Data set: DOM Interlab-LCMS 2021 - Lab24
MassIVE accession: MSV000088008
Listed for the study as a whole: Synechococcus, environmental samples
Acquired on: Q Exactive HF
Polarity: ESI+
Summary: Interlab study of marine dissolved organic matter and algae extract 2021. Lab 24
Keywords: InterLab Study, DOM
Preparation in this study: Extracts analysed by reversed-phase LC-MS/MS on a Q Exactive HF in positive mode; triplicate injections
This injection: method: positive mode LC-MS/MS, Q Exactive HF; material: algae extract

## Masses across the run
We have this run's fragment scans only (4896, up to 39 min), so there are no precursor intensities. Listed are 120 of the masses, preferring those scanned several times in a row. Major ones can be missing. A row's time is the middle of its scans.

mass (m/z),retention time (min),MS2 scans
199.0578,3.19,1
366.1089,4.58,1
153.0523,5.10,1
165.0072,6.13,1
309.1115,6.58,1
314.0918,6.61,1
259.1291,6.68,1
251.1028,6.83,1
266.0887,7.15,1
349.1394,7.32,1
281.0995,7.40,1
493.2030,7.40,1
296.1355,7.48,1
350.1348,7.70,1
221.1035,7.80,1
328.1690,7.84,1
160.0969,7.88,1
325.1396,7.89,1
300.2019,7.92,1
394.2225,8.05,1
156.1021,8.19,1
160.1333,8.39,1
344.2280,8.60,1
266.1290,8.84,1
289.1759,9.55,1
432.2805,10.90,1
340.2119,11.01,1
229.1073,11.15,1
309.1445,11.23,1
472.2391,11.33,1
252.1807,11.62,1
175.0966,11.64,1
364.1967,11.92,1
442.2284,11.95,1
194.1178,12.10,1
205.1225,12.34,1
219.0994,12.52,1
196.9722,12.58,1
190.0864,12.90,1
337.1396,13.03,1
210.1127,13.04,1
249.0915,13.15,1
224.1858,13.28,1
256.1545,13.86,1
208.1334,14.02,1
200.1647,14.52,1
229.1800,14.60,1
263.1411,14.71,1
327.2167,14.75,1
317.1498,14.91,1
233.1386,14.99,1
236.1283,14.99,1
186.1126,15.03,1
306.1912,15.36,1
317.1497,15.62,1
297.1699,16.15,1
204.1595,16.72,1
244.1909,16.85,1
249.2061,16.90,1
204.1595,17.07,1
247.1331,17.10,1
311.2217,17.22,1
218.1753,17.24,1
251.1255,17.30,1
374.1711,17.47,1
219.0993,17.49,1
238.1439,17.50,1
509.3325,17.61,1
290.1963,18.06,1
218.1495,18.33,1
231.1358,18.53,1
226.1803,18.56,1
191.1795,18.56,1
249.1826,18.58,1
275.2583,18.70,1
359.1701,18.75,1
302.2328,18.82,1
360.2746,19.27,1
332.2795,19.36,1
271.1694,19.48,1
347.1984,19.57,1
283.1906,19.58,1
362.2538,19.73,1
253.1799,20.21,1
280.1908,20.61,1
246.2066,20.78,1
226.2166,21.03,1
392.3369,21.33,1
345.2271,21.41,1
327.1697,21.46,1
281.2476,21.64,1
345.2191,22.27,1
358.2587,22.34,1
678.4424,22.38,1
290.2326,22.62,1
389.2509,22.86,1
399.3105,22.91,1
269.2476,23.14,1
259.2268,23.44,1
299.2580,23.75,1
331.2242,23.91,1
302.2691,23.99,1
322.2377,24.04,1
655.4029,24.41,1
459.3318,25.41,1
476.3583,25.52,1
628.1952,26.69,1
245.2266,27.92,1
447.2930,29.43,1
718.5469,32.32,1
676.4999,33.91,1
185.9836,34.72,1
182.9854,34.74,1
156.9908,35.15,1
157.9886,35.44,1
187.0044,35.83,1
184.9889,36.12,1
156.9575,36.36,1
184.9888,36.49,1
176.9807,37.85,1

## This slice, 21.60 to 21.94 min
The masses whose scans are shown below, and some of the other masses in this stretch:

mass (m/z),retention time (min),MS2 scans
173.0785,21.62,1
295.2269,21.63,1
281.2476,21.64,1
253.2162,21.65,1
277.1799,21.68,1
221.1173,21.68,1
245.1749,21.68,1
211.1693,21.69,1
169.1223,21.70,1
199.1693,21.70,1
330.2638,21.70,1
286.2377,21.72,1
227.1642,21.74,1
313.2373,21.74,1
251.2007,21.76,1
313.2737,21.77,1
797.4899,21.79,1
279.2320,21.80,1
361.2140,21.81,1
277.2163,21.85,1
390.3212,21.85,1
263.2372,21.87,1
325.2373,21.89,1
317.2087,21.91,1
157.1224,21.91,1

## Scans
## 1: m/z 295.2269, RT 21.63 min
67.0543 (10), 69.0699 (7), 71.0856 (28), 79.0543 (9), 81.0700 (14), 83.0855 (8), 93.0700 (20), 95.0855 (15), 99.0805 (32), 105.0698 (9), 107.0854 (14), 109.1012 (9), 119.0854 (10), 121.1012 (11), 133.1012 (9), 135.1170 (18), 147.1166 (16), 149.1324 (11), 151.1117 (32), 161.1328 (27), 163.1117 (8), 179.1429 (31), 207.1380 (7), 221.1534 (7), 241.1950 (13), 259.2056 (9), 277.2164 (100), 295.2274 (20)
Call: Ion formula C18H31O3+; adduct and structure open.
Assigned peaks: m/z 67.0543 C5H7+; m/z 69.0699 C5H9+; m/z 71.0856 C5H11+; m/z 79.0543 C6H7+; m/z 81.0700 C6H9+; m/z 83.0855 C6H11+; m/z 93.0700 C7H9+; m/z 95.0855 C7H11+; m/z 99.0805 C6H11O+; m/z 105.0698 C8H9+; m/z 107.0854 C8H11+; m/z 109.1012 C8H13+; m/z 119.0854 C9H11+; m/z 133.1012 C10H13+; m/z 135.1170 C10H15+; m/z 147.1166 C11H15+; m/z 149.1324 C11H17+; m/z 151.1117 C10H15O+; m/z 161.1328 C12H17+; m/z 163.1117 C11H15O+; m/z 179.1429 C12H19O+; m/z 207.1380 C13H19O2+; m/z 221.1534 C14H21O2+; m/z 241.1950 C18H25+; m/z 259.2056 C18H27O+; m/z 277.2164 C18H29O2+; m/z 295.2274 C18H31O3+ (precursor)

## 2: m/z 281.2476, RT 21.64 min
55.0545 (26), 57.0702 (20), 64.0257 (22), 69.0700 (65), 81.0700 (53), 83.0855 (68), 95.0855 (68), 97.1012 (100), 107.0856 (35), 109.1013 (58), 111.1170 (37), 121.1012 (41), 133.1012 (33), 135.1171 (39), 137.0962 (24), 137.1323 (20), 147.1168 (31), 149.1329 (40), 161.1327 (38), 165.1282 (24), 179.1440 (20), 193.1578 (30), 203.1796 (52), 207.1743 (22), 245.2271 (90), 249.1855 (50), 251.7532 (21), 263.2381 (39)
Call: Ion formula C18H33O2+; adduct and structure open. Likely class: Fatty Acyls.
Assigned peaks: m/z 55.0545 C4H7+; m/z 57.0702 C4H9+; m/z 69.0700 C5H9+; m/z 81.0700 C6H9+; m/z 83.0855 C6H11+; m/z 95.0855 C7H11+; m/z 97.1012 C7H13+; m/z 107.0856 C8H11+; m/z 109.1013 C8H13+; m/z 111.1170 C8H15+; m/z 133.1012 C10H13+; m/z 135.1171 C10H15+; m/z 137.0962 C9H13O+; m/z 137.1323 C10H17+; m/z 147.1168 C11H15+; m/z 149.1329 C11H17+; m/z 165.1282 C11H17O+; m/z 179.1440 C12H19O+; m/z 203.1796 C15H23+; m/z 207.1743 C14H23O+; m/z 245.2271 C18H29+; m/z 263.2381 C18H31O+

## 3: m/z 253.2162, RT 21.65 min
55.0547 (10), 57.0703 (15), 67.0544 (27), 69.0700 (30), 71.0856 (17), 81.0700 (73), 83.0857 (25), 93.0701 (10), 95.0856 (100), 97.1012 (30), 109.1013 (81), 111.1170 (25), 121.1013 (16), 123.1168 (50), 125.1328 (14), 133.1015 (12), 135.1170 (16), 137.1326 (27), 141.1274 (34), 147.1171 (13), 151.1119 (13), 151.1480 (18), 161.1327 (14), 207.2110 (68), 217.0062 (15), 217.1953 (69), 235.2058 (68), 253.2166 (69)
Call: Ion formula C16H29O2+; adduct and structure open. Likely class: Fatty Acyls.
Assigned peaks: m/z 55.0547 C4H7+; m/z 57.0703 C4H9+; m/z 67.0544 C5H7+; m/z 69.0700 C5H9+; m/z 71.0856 C5H11+; m/z 81.0700 C6H9+; m/z 83.0857 C6H11+; m/z 93.0701 C7H9+; m/z 95.0856 C7H11+; m/z 97.1012 C7H13+; m/z 109.1013 C8H13+; m/z 111.1170 C8H15+; m/z 123.1168 C9H15+; m/z 125.1328 C9H17+; m/z 133.1015 C10H13+; m/z 135.1170 C10H15+; m/z 137.1326 C10H17+; m/z 141.1274 C9H17O+; m/z 151.1119 C10H15O+; m/z 151.1480 C11H19+; m/z 207.2110 C15H27+; m/z 217.1953 C16H25+; m/z 235.2058 C16H27O+; m/z 253.2166 C16H29O2+ (precursor)

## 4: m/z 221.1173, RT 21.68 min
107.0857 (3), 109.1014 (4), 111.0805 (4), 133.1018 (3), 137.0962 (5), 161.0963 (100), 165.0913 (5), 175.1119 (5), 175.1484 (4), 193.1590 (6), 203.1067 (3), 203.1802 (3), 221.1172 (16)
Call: Ion formula C13H17O3+; adduct and structure open.
Assigned peaks: m/z 111.0805 C7H11O+; m/z 137.0962 C9H13O+; m/z 161.0963 C11H13O+; m/z 165.0913 C10H13O2+; m/z 175.1119 C12H15O+; m/z 221.1172 C13H17O3+ (precursor)

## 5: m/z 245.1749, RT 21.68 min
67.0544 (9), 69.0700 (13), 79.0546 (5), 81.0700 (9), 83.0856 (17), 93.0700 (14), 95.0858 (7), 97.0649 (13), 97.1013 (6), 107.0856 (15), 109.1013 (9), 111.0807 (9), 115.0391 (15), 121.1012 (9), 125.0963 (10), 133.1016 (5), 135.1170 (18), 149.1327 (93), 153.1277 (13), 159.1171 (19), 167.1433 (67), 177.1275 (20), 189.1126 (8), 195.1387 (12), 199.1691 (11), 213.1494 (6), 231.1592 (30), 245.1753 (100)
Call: Ion formula C13H25O4+; adduct and structure open.
Assigned peaks: m/z 67.0544 C5H7+; m/z 69.0700 C5H9+; m/z 79.0546 C6H7+; m/z 81.0700 C6H9+; m/z 83.0856 C6H11+; m/z 93.0700 C7H9+; m/z 95.0858 C7H11+; m/z 97.0649 C6H9O+; m/z 97.1013 C7H13+; m/z 107.0856 C8H11+; m/z 109.1013 C8H13+; m/z 111.0807 C7H11O+; m/z 115.0391 C5H7O3+; m/z 125.0963 C8H13O+; m/z 133.1016 C10H13+; m/z 135.1170 C10H15+; m/z 149.1327 C11H17+; m/z 153.1277 C10H17O+; m/z 159.1171 C12H15+; m/z 167.1433 C11H19O+; m/z 177.1275 C12H17O+; m/z 189.1126 C9H17O4+; m/z 195.1387 C12H19O2+; m/z 199.1691 C12H23O2+; m/z 213.1494 C12H21O3+; m/z 231.1592 C12H23O4+; m/z 245.1753 C13H25O4+ (precursor)

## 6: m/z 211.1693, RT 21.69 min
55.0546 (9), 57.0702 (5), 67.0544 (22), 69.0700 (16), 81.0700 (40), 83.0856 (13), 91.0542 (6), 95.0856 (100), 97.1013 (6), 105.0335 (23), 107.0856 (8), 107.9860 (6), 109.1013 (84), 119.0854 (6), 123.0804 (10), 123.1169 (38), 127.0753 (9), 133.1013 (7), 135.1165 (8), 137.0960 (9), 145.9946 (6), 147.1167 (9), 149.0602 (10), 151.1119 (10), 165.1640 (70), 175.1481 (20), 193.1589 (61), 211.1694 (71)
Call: Ion formula C13H23O2+; adduct and structure open.
Assigned peaks: m/z 55.0546 C4H7+; m/z 57.0702 C4H9+; m/z 67.0544 C5H7+; m/z 69.0700 C5H9+; m/z 81.0700 C6H9+; m/z 83.0856 C6H11+; m/z 91.0542 C7H7+; m/z 95.0856 C7H11+; m/z 97.1013 C7H13+; m/z 107.0856 C8H11+; m/z 109.1013 C8H13+; m/z 123.0804 C8H11O+; m/z 123.1169 C9H15+; m/z 127.0753 C7H11O2+; m/z 133.1013 C10H13+; m/z 135.1165 C10H15+; m/z 137.0960 C9H13O+; m/z 147.1167 C11H15+; m/z 151.1119 C10H15O+; m/z 165.1640 C12H21+; m/z 175.1481 C13H19+; m/z 193.1589 C13H21O+; m/z 211.1694 C13H23O2+ (precursor)

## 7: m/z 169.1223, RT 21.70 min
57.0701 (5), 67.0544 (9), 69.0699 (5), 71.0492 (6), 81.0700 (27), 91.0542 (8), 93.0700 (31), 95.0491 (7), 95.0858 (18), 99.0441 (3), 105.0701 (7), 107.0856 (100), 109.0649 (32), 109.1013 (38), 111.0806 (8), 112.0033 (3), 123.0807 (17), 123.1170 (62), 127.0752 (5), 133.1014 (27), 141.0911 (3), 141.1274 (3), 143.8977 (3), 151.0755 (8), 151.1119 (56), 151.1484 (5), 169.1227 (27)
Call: C10H17O2+; most likely C10H16O2 as [M+H]+. No structure assigned.
Assigned peaks: m/z 57.0701 C4H9+; m/z 67.0544 C5H7+; m/z 69.0699 C5H9+; m/z 71.0492 C4H7O+; m/z 81.0700 C6H9+; m/z 91.0542 C7H7+; m/z 93.0700 C7H9+; m/z 95.0491 C6H7O+; m/z 95.0858 C7H11+; m/z 105.0701 C8H9+; m/z 107.0856 C8H11+; m/z 109.0649 C7H9O+; m/z 109.1013 C8H13+; m/z 111.0806 C7H11O+; m/z 123.0807 C8H11O+; m/z 123.1170 C9H15+; m/z 127.0752 C7H11O2+; m/z 133.1014 C10H13+; m/z 151.1119 C10H15O+; m/z 169.1227 C10H17O2+ (precursor)

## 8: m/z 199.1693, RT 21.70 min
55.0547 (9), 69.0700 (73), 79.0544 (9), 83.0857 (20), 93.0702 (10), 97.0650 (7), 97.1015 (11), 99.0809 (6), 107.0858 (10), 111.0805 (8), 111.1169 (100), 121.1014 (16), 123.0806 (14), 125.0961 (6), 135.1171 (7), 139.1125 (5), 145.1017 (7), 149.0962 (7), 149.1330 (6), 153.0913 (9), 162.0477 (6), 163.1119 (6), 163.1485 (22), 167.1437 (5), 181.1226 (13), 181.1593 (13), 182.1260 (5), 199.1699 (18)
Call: C12H23O2+; most likely C12H22O2 as [M+H]+. No structure assigned.
Assigned peaks: m/z 55.0547 C4H7+; m/z 69.0700 C5H9+; m/z 79.0544 C6H7+; m/z 83.0857 C6H11+; m/z 93.0702 C7H9+; m/z 97.0650 C6H9O+; m/z 97.1015 C7H13+; m/z 99.0809 C6H11O+; m/z 107.0858 C8H11+; m/z 111.0805 C7H11O+; m/z 111.1169 C8H15+; m/z 125.0961 C8H13O+; m/z 135.1171 C10H15+; m/z 139.1125 C9H15O+; m/z 149.1330 C11H17+; m/z 163.1485 C12H19+; m/z 167.1437 C11H19O+; m/z 181.1593 C12H21O+; m/z 199.1699 C12H23O2+ (precursor)

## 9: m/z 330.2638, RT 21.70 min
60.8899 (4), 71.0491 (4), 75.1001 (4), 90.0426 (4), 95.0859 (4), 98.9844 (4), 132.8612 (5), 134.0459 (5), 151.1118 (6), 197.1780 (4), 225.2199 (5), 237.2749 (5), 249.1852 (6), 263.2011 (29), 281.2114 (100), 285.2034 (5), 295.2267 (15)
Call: C18H36NO4+; most likely C18H32O4 as [M+NH4]+. No structure assigned.
Assigned peaks: m/z 71.0491 C4H7O+; m/z 95.0859 C7H11+; m/z 151.1118 C10H15O+; m/z 249.1852 C16H25O2+; m/z 263.2011 C17H27O2+; m/z 281.2114 C17H29O3+; m/z 295.2267 C18H31O3+

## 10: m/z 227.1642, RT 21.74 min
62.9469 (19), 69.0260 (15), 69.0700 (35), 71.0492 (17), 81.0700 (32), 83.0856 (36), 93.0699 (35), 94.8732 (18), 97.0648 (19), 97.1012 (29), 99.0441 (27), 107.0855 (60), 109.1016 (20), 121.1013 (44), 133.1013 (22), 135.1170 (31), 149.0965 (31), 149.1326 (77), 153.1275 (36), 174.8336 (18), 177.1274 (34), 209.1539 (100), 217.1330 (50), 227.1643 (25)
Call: Ion formula C13H23O3+; adduct and structure open. Likely class: Fatty Acyls.
Assigned peaks: m/z 69.0700 C5H9+; m/z 71.0492 C4H7O+; m/z 81.0700 C6H9+; m/z 83.0856 C6H11+; m/z 93.0699 C7H9+; m/z 97.0648 C6H9O+; m/z 97.1012 C7H13+; m/z 99.0441 C5H7O2+; m/z 107.0855 C8H11+; m/z 109.1016 C8H13+; m/z 133.1013 C10H13+; m/z 135.1170 C10H15+; m/z 149.0965 C10H13O+; m/z 149.1326 C11H17+; m/z 153.1275 C10H17O+; m/z 177.1274 C12H17O+; m/z 209.1539 C13H21O2+; m/z 227.1643 C13H23O3+ (precursor)

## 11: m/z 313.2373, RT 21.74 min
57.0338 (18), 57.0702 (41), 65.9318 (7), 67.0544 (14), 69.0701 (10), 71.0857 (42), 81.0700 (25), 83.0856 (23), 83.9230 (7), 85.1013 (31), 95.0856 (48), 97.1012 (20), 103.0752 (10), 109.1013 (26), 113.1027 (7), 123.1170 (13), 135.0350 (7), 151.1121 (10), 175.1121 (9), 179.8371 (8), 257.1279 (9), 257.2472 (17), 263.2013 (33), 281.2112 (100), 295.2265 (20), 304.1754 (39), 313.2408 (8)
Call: C18H33O4+; most likely C18H32O4 as [M+H]+. No structure assigned.
Assigned peaks: m/z 57.0338 C3H5O+; m/z 57.0702 C4H9+; m/z 67.0544 C5H7+; m/z 69.0701 C5H9+; m/z 71.0857 C5H11+; m/z 81.0700 C6H9+; m/z 83.0856 C6H11+; m/z 85.1013 C6H13+; m/z 95.0856 C7H11+; m/z 97.1012 C7H13+; m/z 103.0752 C5H11O2+; m/z 109.1013 C8H13+; m/z 123.1170 C9H15+; m/z 151.1121 C10H15O+; m/z 257.2472 C16H33O2+; m/z 263.2013 C17H27O2+; m/z 281.2112 C17H29O3+; m/z 295.2265 C18H31O3+; m/z 313.2408 C18H33O4+ (precursor)

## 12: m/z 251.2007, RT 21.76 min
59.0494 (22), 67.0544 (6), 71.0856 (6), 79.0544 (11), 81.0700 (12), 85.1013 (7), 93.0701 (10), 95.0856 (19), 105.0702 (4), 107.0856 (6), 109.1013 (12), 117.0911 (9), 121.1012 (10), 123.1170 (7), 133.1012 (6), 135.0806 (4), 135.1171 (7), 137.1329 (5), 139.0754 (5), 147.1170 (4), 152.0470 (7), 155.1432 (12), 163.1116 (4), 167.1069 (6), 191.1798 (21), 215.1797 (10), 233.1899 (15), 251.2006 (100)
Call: Ion formula C16H27O2+; adduct and structure open.
Assigned peaks: m/z 59.0494 C3H7O+; m/z 67.0544 C5H7+; m/z 71.0856 C5H11+; m/z 79.0544 C6H7+; m/z 81.0700 C6H9+; m/z 85.1013 C6H13+; m/z 93.0701 C7H9+; m/z 95.0856 C7H11+; m/z 105.0702 C8H9+; m/z 107.0856 C8H11+; m/z 109.1013 C8H13+; m/z 117.0911 C6H13O2+; m/z 123.1170 C9H15+; m/z 133.1012 C10H13+; m/z 135.0806 C9H11O+; m/z 135.1171 C10H15+; m/z 137.1329 C10H17+; m/z 139.0754 C8H11O2+; m/z 147.1170 C11H15+; m/z 155.1432 C10H19O+; m/z 163.1116 C11H15O+; m/z 167.1069 C10H15O2+; m/z 191.1798 C14H23+; m/z 215.1797 C16H23+; m/z 233.1899 C16H25O+; m/z 251.2006 C16H27O2+ (precursor)

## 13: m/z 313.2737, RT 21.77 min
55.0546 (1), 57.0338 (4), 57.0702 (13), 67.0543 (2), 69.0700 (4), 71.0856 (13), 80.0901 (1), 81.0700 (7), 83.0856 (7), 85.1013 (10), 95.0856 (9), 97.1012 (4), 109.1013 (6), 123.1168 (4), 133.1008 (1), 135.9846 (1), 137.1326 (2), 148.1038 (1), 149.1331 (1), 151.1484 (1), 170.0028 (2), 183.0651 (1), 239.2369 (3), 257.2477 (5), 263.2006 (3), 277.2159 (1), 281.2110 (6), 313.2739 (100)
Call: Ion formula C19H37O3+; adduct and structure open. Likely class: Glycerolipids.
Assigned peaks: m/z 55.0546 C4H7+; m/z 57.0338 C3H5O+; m/z 57.0702 C4H9+; m/z 67.0543 C5H7+; m/z 69.0700 C5H9+; m/z 71.0856 C5H11+; m/z 81.0700 C6H9+; m/z 83.0856 C6H11+; m/z 85.1013 C6H13+; m/z 95.0856 C7H11+; m/z 97.1012 C7H13+; m/z 109.1013 C8H13+; m/z 123.1168 C9H15+; m/z 133.1008 C10H13+; m/z 137.1326 C10H17+; m/z 149.1331 C11H17+; m/z 151.1484 C11H19+; m/z 239.2369 C16H31O+; m/z 257.2477 C16H33O2+; m/z 313.2739 C19H37O3+ (precursor)

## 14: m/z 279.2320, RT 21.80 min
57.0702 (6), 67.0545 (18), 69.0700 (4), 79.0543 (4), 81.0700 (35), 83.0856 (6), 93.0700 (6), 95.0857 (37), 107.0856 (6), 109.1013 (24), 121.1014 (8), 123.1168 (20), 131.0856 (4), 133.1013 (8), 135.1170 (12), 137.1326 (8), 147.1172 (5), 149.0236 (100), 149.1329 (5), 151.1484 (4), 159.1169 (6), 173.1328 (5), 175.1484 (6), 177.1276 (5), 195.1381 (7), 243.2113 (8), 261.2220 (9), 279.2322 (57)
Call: Ion formula C18H31O2+; adduct and structure open. Likely class: Fatty Acyls.
Assigned peaks: m/z 57.0702 C4H9+; m/z 67.0545 C5H7+; m/z 79.0543 C6H7+; m/z 81.0700 C6H9+; m/z 83.0856 C6H11+; m/z 93.0700 C7H9+; m/z 95.0857 C7H11+; m/z 107.0856 C8H11+; m/z 109.1013 C8H13+; m/z 123.1168 C9H15+; m/z 133.1013 C10H13+; m/z 135.1170 C10H15+; m/z 137.1326 C10H17+; m/z 147.1172 C11H15+; m/z 149.1329 C11H17+; m/z 151.1484 C11H19+; m/z 175.1484 C13H19+; m/z 177.1276 C12H17O+; m/z 195.1381 C12H19O2+; m/z 243.2113 C18H27+; m/z 261.2220 C18H29O+; m/z 279.2322 C18H31O2+ (precursor)

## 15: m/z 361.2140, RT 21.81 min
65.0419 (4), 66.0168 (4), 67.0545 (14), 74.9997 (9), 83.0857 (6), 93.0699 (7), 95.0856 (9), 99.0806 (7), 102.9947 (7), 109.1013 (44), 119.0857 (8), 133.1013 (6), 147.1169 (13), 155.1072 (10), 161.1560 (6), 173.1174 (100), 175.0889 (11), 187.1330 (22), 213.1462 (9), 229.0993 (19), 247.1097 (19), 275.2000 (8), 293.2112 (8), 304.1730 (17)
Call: Ranked ion formulas (unconfirmed): C20H34KO3+, score 0.17. Fragments with one fitting formula: 173.1174 C9H17O3+, 155.1072 C9H15O2+, 147.1169 C11H15+, 133.1013 C10H13+, 119.0857 C9H11+, 109.1013 C8H13+, 99.0806 C6H11O+, 95.0856 C7H11+, 93.0699 C7H9+, 83.0857 C6H11+, 67.0545 C5H7+.

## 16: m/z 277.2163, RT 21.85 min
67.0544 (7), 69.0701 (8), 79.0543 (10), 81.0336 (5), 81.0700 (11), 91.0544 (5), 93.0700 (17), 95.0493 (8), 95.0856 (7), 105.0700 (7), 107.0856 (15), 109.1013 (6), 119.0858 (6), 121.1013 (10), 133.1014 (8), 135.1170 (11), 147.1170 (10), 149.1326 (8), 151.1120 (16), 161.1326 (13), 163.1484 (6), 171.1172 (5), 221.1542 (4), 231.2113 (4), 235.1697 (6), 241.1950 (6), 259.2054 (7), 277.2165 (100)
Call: Ion formula C18H29O2+; adduct and structure open.
Assigned peaks: m/z 67.0544 C5H7+; m/z 69.0701 C5H9+; m/z 79.0543 C6H7+; m/z 81.0336 C5H5O+; m/z 81.0700 C6H9+; m/z 91.0544 C7H7+; m/z 93.0700 C7H9+; m/z 95.0493 C6H7O+; m/z 95.0856 C7H11+; m/z 105.0700 C8H9+; m/z 107.0856 C8H11+; m/z 109.1013 C8H13+; m/z 119.0858 C9H11+; m/z 133.1014 C10H13+; m/z 135.1170 C10H15+; m/z 147.1170 C11H15+; m/z 149.1326 C11H17+; m/z 151.1120 C10H15O+; m/z 161.1326 C12H17+; m/z 163.1484 C12H19+; m/z 221.1542 C14H21O2+; m/z 231.2113 C17H27+; m/z 235.1697 C15H23O2+; m/z 241.1950 C18H25+; m/z 259.2054 C18H27O+; m/z 277.2165 C18H29O2+ (precursor)

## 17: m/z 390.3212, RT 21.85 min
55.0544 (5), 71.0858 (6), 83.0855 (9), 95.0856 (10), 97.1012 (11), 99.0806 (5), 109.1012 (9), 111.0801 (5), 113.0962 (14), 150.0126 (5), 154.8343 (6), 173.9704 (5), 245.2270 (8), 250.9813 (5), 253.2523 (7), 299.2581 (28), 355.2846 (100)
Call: A weak lead: MG 18:1;O, C21H40O5, [M+NH4]+.
Assigned peaks: m/z 55.0544 C4H7+; m/z 71.0858 C5H11+; m/z 83.0855 C6H11+; m/z 95.0856 C7H11+; m/z 97.1012 C7H13+; m/z 99.0806 C6H11O+; m/z 109.1012 C8H13+; m/z 111.0801 C7H11O+; m/z 113.0962 C7H13O+; m/z 245.2270 C18H29+; m/z 253.2523 C17H33O+; m/z 299.2581 C18H35O3+; m/z 355.2846 C21H39O4+

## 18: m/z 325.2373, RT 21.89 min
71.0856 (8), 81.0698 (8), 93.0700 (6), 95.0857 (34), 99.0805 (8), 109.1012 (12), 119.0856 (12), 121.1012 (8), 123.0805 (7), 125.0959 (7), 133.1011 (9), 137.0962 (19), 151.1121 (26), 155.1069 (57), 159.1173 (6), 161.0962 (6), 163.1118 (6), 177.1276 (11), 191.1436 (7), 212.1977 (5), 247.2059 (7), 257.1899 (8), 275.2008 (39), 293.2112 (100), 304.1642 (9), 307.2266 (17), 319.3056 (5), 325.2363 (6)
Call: Ion formula C19H33O4+; adduct and structure open.
Assigned peaks: m/z 71.0856 C5H11+; m/z 81.0698 C6H9+; m/z 93.0700 C7H9+; m/z 95.0857 C7H11+; m/z 99.0805 C6H11O+; m/z 109.1012 C8H13+; m/z 119.0856 C9H11+; m/z 123.0805 C8H11O+; m/z 125.0959 C8H13O+; m/z 133.1011 C10H13+; m/z 137.0962 C9H13O+; m/z 151.1121 C10H15O+; m/z 155.1069 C9H15O2+; m/z 159.1173 C12H15+; m/z 161.0962 C11H13O+; m/z 163.1118 C11H15O+; m/z 177.1276 C12H17O+; m/z 191.1436 C13H19O+; m/z 247.2059 C17H27O+; m/z 257.1899 C18H25O+; m/z 275.2008 C18H27O2+; m/z 293.2112 C18H29O3+; m/z 307.2266 C19H31O3+; m/z 325.2363 C19H33O4+ (precursor)

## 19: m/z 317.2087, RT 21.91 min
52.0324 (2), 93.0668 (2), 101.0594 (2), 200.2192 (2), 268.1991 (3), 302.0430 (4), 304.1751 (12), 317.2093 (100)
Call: Ion formula C18H30NaO3+; adduct and structure open. Another ion of the same compound would help confirm this.

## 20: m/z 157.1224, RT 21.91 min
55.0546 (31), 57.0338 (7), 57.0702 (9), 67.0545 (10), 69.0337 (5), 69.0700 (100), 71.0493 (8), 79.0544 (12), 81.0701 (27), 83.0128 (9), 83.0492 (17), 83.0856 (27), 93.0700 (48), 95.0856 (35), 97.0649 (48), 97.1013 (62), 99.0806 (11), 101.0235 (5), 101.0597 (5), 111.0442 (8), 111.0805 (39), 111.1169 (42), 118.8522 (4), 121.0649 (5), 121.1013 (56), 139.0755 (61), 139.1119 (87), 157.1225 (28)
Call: C9H17O2+; most likely C9H16O2 as [M+H]+. No structure assigned. Likely class: Lactones.
Chance of each structure for C9H16O2 [M+H]+: 0.03 Hept-trans-2-en-1-yl acetate, CCCCC=CCOC(C)=O; 0.03 hex-2-en-1-yl propanoate, CCCC=CCOC(=O)CC; 0.03 Delta-nonalactone, CCCCC1CCCC(=O)O1; 0.03 Allyl hexanoate, C=CCOC(=O)CCCCC; 0.88 none of these
Assigned peaks: m/z 55.0546 C4H7+; m/z 57.0338 C3H5O+; m/z 57.0702 C4H9+; m/z 67.0545 C5H7+; m/z 69.0337 C4H5O+; m/z 69.0700 C5H9+; m/z 71.0493 C4H7O+; m/z 79.0544 C6H7+; m/z 81.0701 C6H9+; m/z 83.0492 C5H7O+; m/z 83.0856 C6H11+; m/z 93.0700 C7H9+; m/z 95.0856 C7H11+; m/z 97.0649 C6H9O+; m/z 97.1013 C7H13+; m/z 99.0806 C6H11O+; m/z 101.0597 C5H9O2+; m/z 111.0805 C7H11O+; m/z 111.1169 C8H15+; m/z 139.1119 C9H15O+; m/z 157.1225 C9H17O2+ (precursor)

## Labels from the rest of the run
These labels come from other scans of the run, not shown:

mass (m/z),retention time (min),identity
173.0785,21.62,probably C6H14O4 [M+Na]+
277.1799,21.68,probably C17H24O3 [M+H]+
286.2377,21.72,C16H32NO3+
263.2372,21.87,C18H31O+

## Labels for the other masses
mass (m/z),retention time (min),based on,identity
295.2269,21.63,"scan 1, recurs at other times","C18H31O3+ (perhaps background, or a peak's tail)"
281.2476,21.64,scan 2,C18H33O2+
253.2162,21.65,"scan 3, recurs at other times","C16H29O2+ (perhaps background, or a peak's tail)"
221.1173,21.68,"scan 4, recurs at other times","C13H17O3+ (perhaps background, or a peak's tail)"
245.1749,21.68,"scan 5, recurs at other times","C13H25O4+ (perhaps background, or a peak's tail)"
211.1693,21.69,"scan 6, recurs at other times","C13H23O2+ (perhaps background, or a peak's tail)"
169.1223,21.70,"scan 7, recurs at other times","probably C10H16O2 [M+H]+ (perhaps background, or a peak's tail)"
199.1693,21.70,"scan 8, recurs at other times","probably C12H22O2 [M+H]+ (perhaps background, or a peak's tail)"
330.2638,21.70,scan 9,probably C18H32O4 [M+NH4]+
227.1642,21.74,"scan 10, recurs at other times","C13H23O3+ (perhaps background, or a peak's tail)"
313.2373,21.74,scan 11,probably C18H32O4 [M+H]+
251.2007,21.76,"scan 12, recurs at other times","C16H27O2+ (perhaps background, or a peak's tail)"
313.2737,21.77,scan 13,C19H37O3+
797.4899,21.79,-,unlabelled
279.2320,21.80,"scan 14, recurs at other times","C18H31O2+ (perhaps background, or a peak's tail)"
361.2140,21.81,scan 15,unlabelled
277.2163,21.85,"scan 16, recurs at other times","C18H29O2+ (perhaps background, or a peak's tail)"
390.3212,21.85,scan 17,"tentatively MG 18:1;O, C21H40O5 [M+NH4]+"
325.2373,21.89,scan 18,C19H33O4+
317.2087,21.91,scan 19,probably C18H30NaO3+
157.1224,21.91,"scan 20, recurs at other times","probably C9H16O2 [M+H]+ (perhaps background, or a peak's tail)"